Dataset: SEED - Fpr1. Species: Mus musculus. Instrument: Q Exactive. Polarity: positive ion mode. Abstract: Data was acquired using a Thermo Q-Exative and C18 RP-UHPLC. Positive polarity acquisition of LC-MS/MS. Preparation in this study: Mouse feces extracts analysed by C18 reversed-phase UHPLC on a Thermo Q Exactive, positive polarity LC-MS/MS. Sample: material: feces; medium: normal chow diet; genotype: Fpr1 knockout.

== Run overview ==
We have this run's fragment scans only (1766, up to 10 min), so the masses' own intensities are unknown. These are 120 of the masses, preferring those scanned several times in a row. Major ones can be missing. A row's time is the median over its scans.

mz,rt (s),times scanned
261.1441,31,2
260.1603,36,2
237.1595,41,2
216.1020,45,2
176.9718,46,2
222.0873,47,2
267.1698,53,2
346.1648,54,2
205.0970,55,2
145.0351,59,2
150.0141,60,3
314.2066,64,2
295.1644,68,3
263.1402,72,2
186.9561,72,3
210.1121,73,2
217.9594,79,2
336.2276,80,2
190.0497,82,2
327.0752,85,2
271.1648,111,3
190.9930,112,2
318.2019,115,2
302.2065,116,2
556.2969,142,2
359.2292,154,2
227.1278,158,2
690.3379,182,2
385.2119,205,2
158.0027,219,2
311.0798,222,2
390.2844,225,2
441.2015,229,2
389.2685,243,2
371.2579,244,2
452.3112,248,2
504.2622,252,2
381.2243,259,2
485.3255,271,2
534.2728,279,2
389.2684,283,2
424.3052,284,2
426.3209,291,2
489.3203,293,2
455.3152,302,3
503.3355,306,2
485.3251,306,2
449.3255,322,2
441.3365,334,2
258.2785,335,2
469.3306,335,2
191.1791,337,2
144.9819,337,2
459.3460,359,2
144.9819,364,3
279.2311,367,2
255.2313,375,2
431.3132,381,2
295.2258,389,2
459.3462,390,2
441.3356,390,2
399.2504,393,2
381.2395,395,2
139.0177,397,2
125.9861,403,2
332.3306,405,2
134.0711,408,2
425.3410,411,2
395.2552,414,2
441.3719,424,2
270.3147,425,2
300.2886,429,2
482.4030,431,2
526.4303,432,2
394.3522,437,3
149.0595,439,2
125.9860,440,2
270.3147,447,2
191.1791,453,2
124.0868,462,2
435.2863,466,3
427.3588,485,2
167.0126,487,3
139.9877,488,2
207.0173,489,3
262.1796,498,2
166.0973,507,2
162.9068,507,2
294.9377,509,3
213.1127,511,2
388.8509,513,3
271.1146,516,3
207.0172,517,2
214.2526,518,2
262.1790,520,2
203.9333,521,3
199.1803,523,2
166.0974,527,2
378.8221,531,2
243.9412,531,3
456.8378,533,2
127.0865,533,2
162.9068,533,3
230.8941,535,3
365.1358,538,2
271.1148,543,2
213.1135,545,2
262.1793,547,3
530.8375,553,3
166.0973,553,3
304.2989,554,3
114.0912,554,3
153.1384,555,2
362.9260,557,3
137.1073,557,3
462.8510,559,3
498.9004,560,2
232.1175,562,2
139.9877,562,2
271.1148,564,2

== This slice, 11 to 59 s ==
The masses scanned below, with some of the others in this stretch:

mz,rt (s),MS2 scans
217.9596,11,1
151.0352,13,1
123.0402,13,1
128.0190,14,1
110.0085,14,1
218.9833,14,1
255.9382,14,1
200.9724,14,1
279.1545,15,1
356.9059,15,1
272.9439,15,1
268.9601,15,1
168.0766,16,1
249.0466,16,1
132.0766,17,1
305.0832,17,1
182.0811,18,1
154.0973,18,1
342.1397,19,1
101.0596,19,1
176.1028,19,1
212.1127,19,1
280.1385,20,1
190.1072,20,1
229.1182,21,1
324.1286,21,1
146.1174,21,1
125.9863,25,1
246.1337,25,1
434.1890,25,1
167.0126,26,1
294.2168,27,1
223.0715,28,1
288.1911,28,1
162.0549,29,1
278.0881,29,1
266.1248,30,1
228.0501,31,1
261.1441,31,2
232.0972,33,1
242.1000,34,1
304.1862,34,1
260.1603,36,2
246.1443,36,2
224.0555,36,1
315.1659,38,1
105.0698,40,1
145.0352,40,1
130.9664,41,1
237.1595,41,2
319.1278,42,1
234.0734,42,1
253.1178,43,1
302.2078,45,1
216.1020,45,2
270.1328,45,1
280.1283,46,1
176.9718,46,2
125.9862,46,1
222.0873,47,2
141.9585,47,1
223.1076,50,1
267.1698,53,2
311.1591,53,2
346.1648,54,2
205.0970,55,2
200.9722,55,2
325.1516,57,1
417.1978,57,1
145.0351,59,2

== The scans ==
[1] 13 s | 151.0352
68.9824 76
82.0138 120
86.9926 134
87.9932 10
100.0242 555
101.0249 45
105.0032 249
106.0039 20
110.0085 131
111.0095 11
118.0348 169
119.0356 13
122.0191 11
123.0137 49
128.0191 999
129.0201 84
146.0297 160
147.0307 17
Probably not a sample metabolite as such: magnesium adduct ion, MgC5H7N2O2+.

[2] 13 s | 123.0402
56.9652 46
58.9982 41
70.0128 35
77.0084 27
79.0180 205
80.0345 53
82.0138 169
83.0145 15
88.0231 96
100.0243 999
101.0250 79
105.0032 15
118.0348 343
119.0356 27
Probably not a sample metabolite as such: magnesium adduct ion, MgC4H7N2O+.

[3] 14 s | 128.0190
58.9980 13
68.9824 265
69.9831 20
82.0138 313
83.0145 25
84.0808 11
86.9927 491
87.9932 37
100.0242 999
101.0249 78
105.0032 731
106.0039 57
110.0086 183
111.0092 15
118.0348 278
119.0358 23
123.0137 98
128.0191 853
Probably not a sample metabolite as such: magnesium adduct ion, MgC3H6NO3+.

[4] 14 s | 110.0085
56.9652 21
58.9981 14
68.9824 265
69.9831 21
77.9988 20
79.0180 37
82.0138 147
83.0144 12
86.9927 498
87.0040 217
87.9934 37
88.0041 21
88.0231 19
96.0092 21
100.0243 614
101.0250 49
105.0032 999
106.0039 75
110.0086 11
Probably not a sample metabolite as such: magnesium adduct ion, MgC3H4NO2+.

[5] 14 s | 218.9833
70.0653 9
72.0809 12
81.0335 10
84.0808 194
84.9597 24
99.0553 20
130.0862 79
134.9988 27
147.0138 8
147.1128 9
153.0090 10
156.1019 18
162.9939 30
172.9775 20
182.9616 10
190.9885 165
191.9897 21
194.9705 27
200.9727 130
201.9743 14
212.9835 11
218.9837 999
Best ion formula, uncertain: C7H4N2NaO3S+. The call may need more than this one scan.
Peaks: 134.9988 = C4H4N2NaS+ | 162.9939 = C5H4N2NaOS+ | 190.9885 = C6H4N2NaO2S+ | 218.9837 = precursor

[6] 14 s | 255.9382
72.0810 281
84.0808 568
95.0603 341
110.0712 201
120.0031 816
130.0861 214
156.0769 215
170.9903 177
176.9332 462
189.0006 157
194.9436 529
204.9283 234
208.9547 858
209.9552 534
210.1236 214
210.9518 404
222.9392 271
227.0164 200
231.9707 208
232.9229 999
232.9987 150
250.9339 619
Reads as inorganic or metal-containing ion. This scan alone may not settle the call.

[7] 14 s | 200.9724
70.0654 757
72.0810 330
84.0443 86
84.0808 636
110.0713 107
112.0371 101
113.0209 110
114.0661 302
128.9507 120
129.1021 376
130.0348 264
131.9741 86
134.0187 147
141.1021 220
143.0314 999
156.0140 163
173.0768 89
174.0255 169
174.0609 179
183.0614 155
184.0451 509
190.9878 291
Probably not a sample metabolite as such: iron adduct ion, FeC5H7NO4+. This scan alone may not settle the call.

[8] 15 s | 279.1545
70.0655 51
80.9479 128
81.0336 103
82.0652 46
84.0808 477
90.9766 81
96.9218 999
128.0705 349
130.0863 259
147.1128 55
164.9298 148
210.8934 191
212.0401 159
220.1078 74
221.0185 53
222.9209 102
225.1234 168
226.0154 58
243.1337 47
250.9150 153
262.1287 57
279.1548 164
Best ion formula, uncertain: C11H23N2O6+. Some main peaks are unassigned, so the spectrum may be mixed.

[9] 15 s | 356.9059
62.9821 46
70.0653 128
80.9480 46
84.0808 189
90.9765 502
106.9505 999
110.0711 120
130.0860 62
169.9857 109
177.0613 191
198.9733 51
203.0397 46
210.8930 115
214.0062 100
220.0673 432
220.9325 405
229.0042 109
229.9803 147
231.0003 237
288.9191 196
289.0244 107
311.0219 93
Reads as inorganic or metal-containing ion. This scan alone may not settle the call.

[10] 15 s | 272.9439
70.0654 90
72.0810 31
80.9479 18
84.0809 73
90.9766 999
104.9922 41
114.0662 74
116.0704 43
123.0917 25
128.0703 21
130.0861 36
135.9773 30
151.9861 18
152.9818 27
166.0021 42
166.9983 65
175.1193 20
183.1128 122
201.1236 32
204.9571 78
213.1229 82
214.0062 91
Reads as inorganic or metal-containing ion. This scan alone may not settle the call.

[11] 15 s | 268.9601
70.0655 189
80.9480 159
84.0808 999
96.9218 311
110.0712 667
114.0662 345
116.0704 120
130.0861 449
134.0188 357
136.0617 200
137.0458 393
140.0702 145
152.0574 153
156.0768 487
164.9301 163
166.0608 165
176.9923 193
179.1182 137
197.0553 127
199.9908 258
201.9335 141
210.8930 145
No confident formula. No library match.

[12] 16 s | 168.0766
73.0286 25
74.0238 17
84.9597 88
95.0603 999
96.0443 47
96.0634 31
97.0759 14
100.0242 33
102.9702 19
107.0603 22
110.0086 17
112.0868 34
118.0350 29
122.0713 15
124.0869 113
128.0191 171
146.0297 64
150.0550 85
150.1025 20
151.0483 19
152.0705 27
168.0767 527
Likely Spinacine, O=C(O)C1Cc2[nH]cnc2CN1 (C7H9N3O2, [M+H]+).
Peaks: 95.0603 = C5H7N2+ | 96.0443 = C5H6NO+ | 124.0869 = C6H10N3+ | 168.0767 = precursor
Candidates for C7H9N3O2 [M+H]+, with the chance of each: Spinacine, O=C(O)C1Cc2[nH]cnc2CN1: 85% | something else: 15%

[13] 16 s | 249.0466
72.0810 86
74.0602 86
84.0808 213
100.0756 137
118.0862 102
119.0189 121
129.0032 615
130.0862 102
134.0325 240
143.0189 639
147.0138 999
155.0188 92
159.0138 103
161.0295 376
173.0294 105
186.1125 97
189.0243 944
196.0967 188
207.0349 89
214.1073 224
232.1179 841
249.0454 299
By mass alone: 74.0602 C3H8NO+. No confident formula. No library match.

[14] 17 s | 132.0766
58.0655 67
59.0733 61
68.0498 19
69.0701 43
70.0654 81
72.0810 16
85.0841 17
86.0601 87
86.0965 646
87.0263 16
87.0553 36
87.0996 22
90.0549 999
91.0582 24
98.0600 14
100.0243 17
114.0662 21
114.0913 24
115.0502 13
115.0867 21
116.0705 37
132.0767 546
Likely Creatine, CN(CC(=O)O)C(=N)N (C4H9N3O2, [M+H]+).
Peaks: 58.0655 = C3H8N+ | 90.0549 = C3H8NO2+ | 132.0767 = precursor
Candidates for C4H9N3O2 [M+H]+, with the chance of each: Creatine, CN(CC(=O)O)C(=N)N: 88% | something else: 12%

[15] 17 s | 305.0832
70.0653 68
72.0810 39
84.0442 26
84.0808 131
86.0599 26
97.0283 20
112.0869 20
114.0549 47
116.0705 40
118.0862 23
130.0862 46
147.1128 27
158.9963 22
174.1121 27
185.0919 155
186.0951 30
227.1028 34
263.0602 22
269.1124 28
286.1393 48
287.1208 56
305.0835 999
By mass alone: 112.0869 C5H10N3+, 97.0283 C5H5O2+, 86.0599 C4H8NO+, 84.0808 C5H10N+, 84.0442 C4H6NO+, 72.0810 C4H10N+, 70.0653 C4H8N+. Possible markers: 84.0808 (lysine or pipecolate immonium), 84.0442 (glutamate or glutamine fragment), 70.0653 (proline immonium). No confident formula. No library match.

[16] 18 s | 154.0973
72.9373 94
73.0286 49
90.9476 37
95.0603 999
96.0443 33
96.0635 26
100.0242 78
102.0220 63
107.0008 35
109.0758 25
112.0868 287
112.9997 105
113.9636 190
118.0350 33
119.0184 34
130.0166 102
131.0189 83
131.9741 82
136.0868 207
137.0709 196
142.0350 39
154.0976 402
Tentatively N-Acetylhistamine, CC(=O)NCCc1c[nH]cn1 or a related isomer (C7H11N3O, [M+H]+). This scan alone may not settle the call.
Peaks: 95.0603 = C5H7N2+ | 112.0868 = C5H10N3+ | 136.0868 = C7H10N3+ | 137.0709 = C7H9N2O+ | 154.0976 = precursor
Candidates for C7H11N3O [M+H]+, with the chance of each: N-Acetylhistamine, CC(=O)NCCc1c[nH]cn1: 44% | something else: 56%

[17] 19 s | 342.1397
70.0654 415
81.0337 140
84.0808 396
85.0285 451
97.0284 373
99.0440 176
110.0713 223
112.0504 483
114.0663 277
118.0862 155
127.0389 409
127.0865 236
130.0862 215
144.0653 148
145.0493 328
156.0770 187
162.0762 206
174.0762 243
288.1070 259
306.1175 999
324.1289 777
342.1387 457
Best ion formula, uncertain: C12H24NO10+. This scan alone may not settle the call.
Peaks: 70.0654 = C4H8N+ | 81.0337 = C5H5O+ | 84.0808 = C5H10N+ | 85.0285 = C4H5O2+ | 97.0284 = C5H5O2+ | 99.0440 = C5H7O2+ | 118.0862 = C5H12NO2+ | 127.0389 = C6H7O3+ | 130.0862 = C6H12NO2+ | 144.0653 = C6H10NO3+ | 145.0493 = C6H9O4+ | 162.0762 = C6H12NO4+ | 174.0762 = C7H12NO4+ | 288.1070 = C12H18NO7+ | 306.1175 = C12H20NO8+ | 324.1289 = C12H22NO9+ | 342.1387 = precursor

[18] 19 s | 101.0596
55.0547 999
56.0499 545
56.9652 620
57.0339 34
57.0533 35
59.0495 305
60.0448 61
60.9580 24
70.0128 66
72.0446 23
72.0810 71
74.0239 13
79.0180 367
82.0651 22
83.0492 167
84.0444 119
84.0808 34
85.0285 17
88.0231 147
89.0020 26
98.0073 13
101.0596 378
C5H9O2+; most likely C5H8O2 as [M+H]+. No structure assigned.

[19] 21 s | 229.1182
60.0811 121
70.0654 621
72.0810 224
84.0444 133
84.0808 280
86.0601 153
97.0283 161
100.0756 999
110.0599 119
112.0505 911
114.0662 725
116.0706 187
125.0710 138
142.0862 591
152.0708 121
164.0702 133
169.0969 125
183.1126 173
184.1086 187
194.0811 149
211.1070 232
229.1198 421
C10H17N2O4+; most likely C10H16N2O4 as [M+H]+. No structure assigned.
Peaks: 60.0811 = C3H10N+ | 70.0654 = C4H8N+ | 72.0810 = C4H10N+ | 84.0444 = C4H6NO+ | 84.0808 = C5H10N+ | 86.0601 = C4H8NO+ | 97.0283 = C5H5O2+ | 100.0756 = C5H10NO+ | 110.0599 = C6H8NO+ | 125.0710 = C6H9N2O+ | 142.0862 = C7H12NO2+ | 152.0708 = C8H10NO2+ | 164.0702 = C9H10NO2+ | 169.0969 = C8H13N2O2+ | 183.1126 = C9H15N2O2+ | 194.0811 = C10H12NO3+ | 211.1070 = C10H15N2O3+ | 229.1198 = precursor

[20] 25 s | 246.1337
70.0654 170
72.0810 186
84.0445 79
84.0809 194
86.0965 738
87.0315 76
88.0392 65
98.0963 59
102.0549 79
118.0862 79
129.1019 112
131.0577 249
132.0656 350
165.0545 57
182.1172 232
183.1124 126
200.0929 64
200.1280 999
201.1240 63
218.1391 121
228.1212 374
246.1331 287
C11H20NO5+; most likely C11H19NO5 as [M+H]+. No structure assigned.
Peaks: 70.0654 = C4H8N+ | 72.0810 = C4H10N+ | 84.0445 = C4H6NO+ | 84.0809 = C5H10N+ | 86.0965 = C5H12N+ | 88.0392 = C3H6NO2+ | 98.0963 = C6H12N+ | 102.0549 = C4H8NO2+ | 118.0862 = C5H12NO2+ | 132.0656 = C5H10NO3+ | 165.0545 = C9H9O3+ | 182.1172 = C10H16NO2+ | 200.1280 = C10H18NO3+ | 218.1391 = C10H20NO4+ | 246.1331 = precursor
Candidates for C11H19NO5 [M+H]+, with the chance of each: CC(C)CC(C(=O)O)N1CC(O)CC1C(=O)O: 11% | something else: 89%

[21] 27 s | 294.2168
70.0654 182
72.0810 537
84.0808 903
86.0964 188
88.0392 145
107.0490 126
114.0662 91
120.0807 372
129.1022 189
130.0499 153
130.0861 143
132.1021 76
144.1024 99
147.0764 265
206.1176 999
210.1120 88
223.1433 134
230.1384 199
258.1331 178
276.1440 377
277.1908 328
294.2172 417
The ion is C16H28N3O2+. This scan alone may not settle the call.
Peaks: 70.0654 = C4H8N+ | 72.0810 = C4H10N+ | 84.0808 = C5H10N+ | 86.0964 = C5H12N+ | 88.0392 = C3H6NO2+ | 107.0490 = C7H7O+ | 114.0662 = C4H8N3O+ | 120.0807 = C8H10N+ | 129.1022 = C6H13N2O+ | 130.0861 = C6H12NO2+ | 132.1021 = C6H14NO2+ | 144.1024 = C7H14NO2+ | 206.1176 = C12H16NO2+ | 223.1433 = C12H19N2O2+ | 277.1908 = C16H25N2O2+ | 294.2172 = precursor

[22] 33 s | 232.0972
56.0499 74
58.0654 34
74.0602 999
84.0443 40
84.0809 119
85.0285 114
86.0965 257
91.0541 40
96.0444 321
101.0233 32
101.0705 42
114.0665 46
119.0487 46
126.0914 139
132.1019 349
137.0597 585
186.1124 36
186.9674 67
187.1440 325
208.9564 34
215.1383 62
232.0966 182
C13H14NO3+; most likely C13H14NO3 as [M]+. No structure assigned.
Peaks: 56.0499 = C3H6N+ | 74.0602 = C3H8NO+ | 84.0443 = C4H6NO+ | 84.0809 = C5H10N+ | 85.0285 = C4H5O2+ | 96.0444 = C5H6NO+ | 119.0487 = C8H7O+ | 137.0597 = C8H9O2+ | 232.0966 = precursor
Candidates for C13H14NO3 [M]+, with the chance of each: Oc1ccc[n+](CCc2ccc(O)c(O)c2)c1 (in silico): 15% | something else: 85%

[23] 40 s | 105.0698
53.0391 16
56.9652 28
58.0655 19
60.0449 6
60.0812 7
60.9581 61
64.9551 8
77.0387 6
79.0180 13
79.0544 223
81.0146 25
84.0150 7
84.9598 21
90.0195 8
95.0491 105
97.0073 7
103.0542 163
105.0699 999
The ion is C8H9+.

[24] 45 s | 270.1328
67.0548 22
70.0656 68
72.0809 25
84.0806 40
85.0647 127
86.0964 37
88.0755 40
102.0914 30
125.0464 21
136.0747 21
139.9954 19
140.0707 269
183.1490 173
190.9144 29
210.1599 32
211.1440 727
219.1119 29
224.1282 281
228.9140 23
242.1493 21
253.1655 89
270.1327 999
The ion is C13H20NO5+. This scan alone may not settle the call.

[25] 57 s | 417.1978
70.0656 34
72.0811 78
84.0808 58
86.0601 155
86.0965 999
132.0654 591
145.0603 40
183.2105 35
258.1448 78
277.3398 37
C17H29N4O8+; most likely C17H28N4O8 as [M+H]+. No structure assigned.
Peaks: 72.0811 = C4H10N+ | 84.0808 = C5H10N+ | 86.0601 = C4H8NO+ | 86.0965 = C5H12N+ | 132.0654 = C5H10NO3+ | 145.0603 = C5H9N2O3+ | 258.1448 = C11H20N3O4+

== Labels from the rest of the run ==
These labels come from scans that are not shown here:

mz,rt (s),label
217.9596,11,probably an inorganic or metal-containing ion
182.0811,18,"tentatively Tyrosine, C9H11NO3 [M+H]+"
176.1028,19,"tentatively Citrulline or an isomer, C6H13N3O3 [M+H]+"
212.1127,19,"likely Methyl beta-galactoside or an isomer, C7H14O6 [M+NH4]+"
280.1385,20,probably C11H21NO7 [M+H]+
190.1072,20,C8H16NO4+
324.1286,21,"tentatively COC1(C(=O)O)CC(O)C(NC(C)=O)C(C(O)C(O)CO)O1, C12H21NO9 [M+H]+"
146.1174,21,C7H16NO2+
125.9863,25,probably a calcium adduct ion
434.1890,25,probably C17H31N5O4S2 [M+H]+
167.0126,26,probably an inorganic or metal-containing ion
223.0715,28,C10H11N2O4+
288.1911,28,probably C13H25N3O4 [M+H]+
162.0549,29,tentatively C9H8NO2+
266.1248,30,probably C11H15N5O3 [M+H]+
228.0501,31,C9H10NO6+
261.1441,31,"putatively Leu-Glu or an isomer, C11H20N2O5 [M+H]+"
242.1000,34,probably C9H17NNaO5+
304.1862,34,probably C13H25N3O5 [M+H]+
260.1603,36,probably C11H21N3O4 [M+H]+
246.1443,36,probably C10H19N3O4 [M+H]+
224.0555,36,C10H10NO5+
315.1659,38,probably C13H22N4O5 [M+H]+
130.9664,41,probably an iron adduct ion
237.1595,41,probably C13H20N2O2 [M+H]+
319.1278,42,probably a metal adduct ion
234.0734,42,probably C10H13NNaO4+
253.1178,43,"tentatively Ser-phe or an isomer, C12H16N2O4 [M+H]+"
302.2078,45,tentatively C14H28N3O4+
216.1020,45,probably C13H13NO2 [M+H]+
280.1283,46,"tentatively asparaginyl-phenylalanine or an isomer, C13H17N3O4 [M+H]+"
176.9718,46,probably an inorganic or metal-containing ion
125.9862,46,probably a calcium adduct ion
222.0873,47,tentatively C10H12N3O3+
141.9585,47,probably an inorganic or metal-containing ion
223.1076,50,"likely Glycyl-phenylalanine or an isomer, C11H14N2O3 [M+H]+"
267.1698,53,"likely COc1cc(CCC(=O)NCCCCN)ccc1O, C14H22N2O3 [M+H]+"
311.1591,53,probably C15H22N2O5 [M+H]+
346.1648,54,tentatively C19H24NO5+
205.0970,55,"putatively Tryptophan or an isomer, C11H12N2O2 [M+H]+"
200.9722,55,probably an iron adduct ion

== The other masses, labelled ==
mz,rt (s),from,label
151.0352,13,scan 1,probably a magnesium adduct ion
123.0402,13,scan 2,probably a magnesium adduct ion
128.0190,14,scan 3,probably a magnesium adduct ion
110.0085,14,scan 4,probably a magnesium adduct ion
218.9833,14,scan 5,tentatively C7H4N2NaO3S+
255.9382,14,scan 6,probably an inorganic or metal-containing ion
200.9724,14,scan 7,probably an iron adduct ion
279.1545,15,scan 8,tentatively C11H23N2O6+ (the spectrum may be mixed)
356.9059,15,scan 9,probably an inorganic or metal-containing ion
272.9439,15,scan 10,probably an inorganic or metal-containing ion
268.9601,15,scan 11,unassigned
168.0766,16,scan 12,"likely Spinacine, C7H9N3O2 [M+H]+"
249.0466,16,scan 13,unassigned
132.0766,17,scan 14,"likely Creatine, C4H9N3O2 [M+H]+"
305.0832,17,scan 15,unassigned
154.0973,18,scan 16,"tentatively N-Acetylhistamine or an isomer, C7H11N3O [M+H]+"
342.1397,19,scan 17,tentatively C12H24NO10+
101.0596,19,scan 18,probably C5H8O2 [M+H]+
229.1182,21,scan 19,probably C10H16N2O4 [M+H]+
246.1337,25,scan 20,probably C11H19NO5 [M+H]+
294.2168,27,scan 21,probably C16H28N3O2+
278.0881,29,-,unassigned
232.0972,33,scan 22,probably C13H14NO3 [M]+
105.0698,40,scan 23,probably C8H9+
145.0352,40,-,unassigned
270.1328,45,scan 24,probably C13H20NO5+
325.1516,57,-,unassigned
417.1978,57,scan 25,probably C17H28N4O8 [M+H]+
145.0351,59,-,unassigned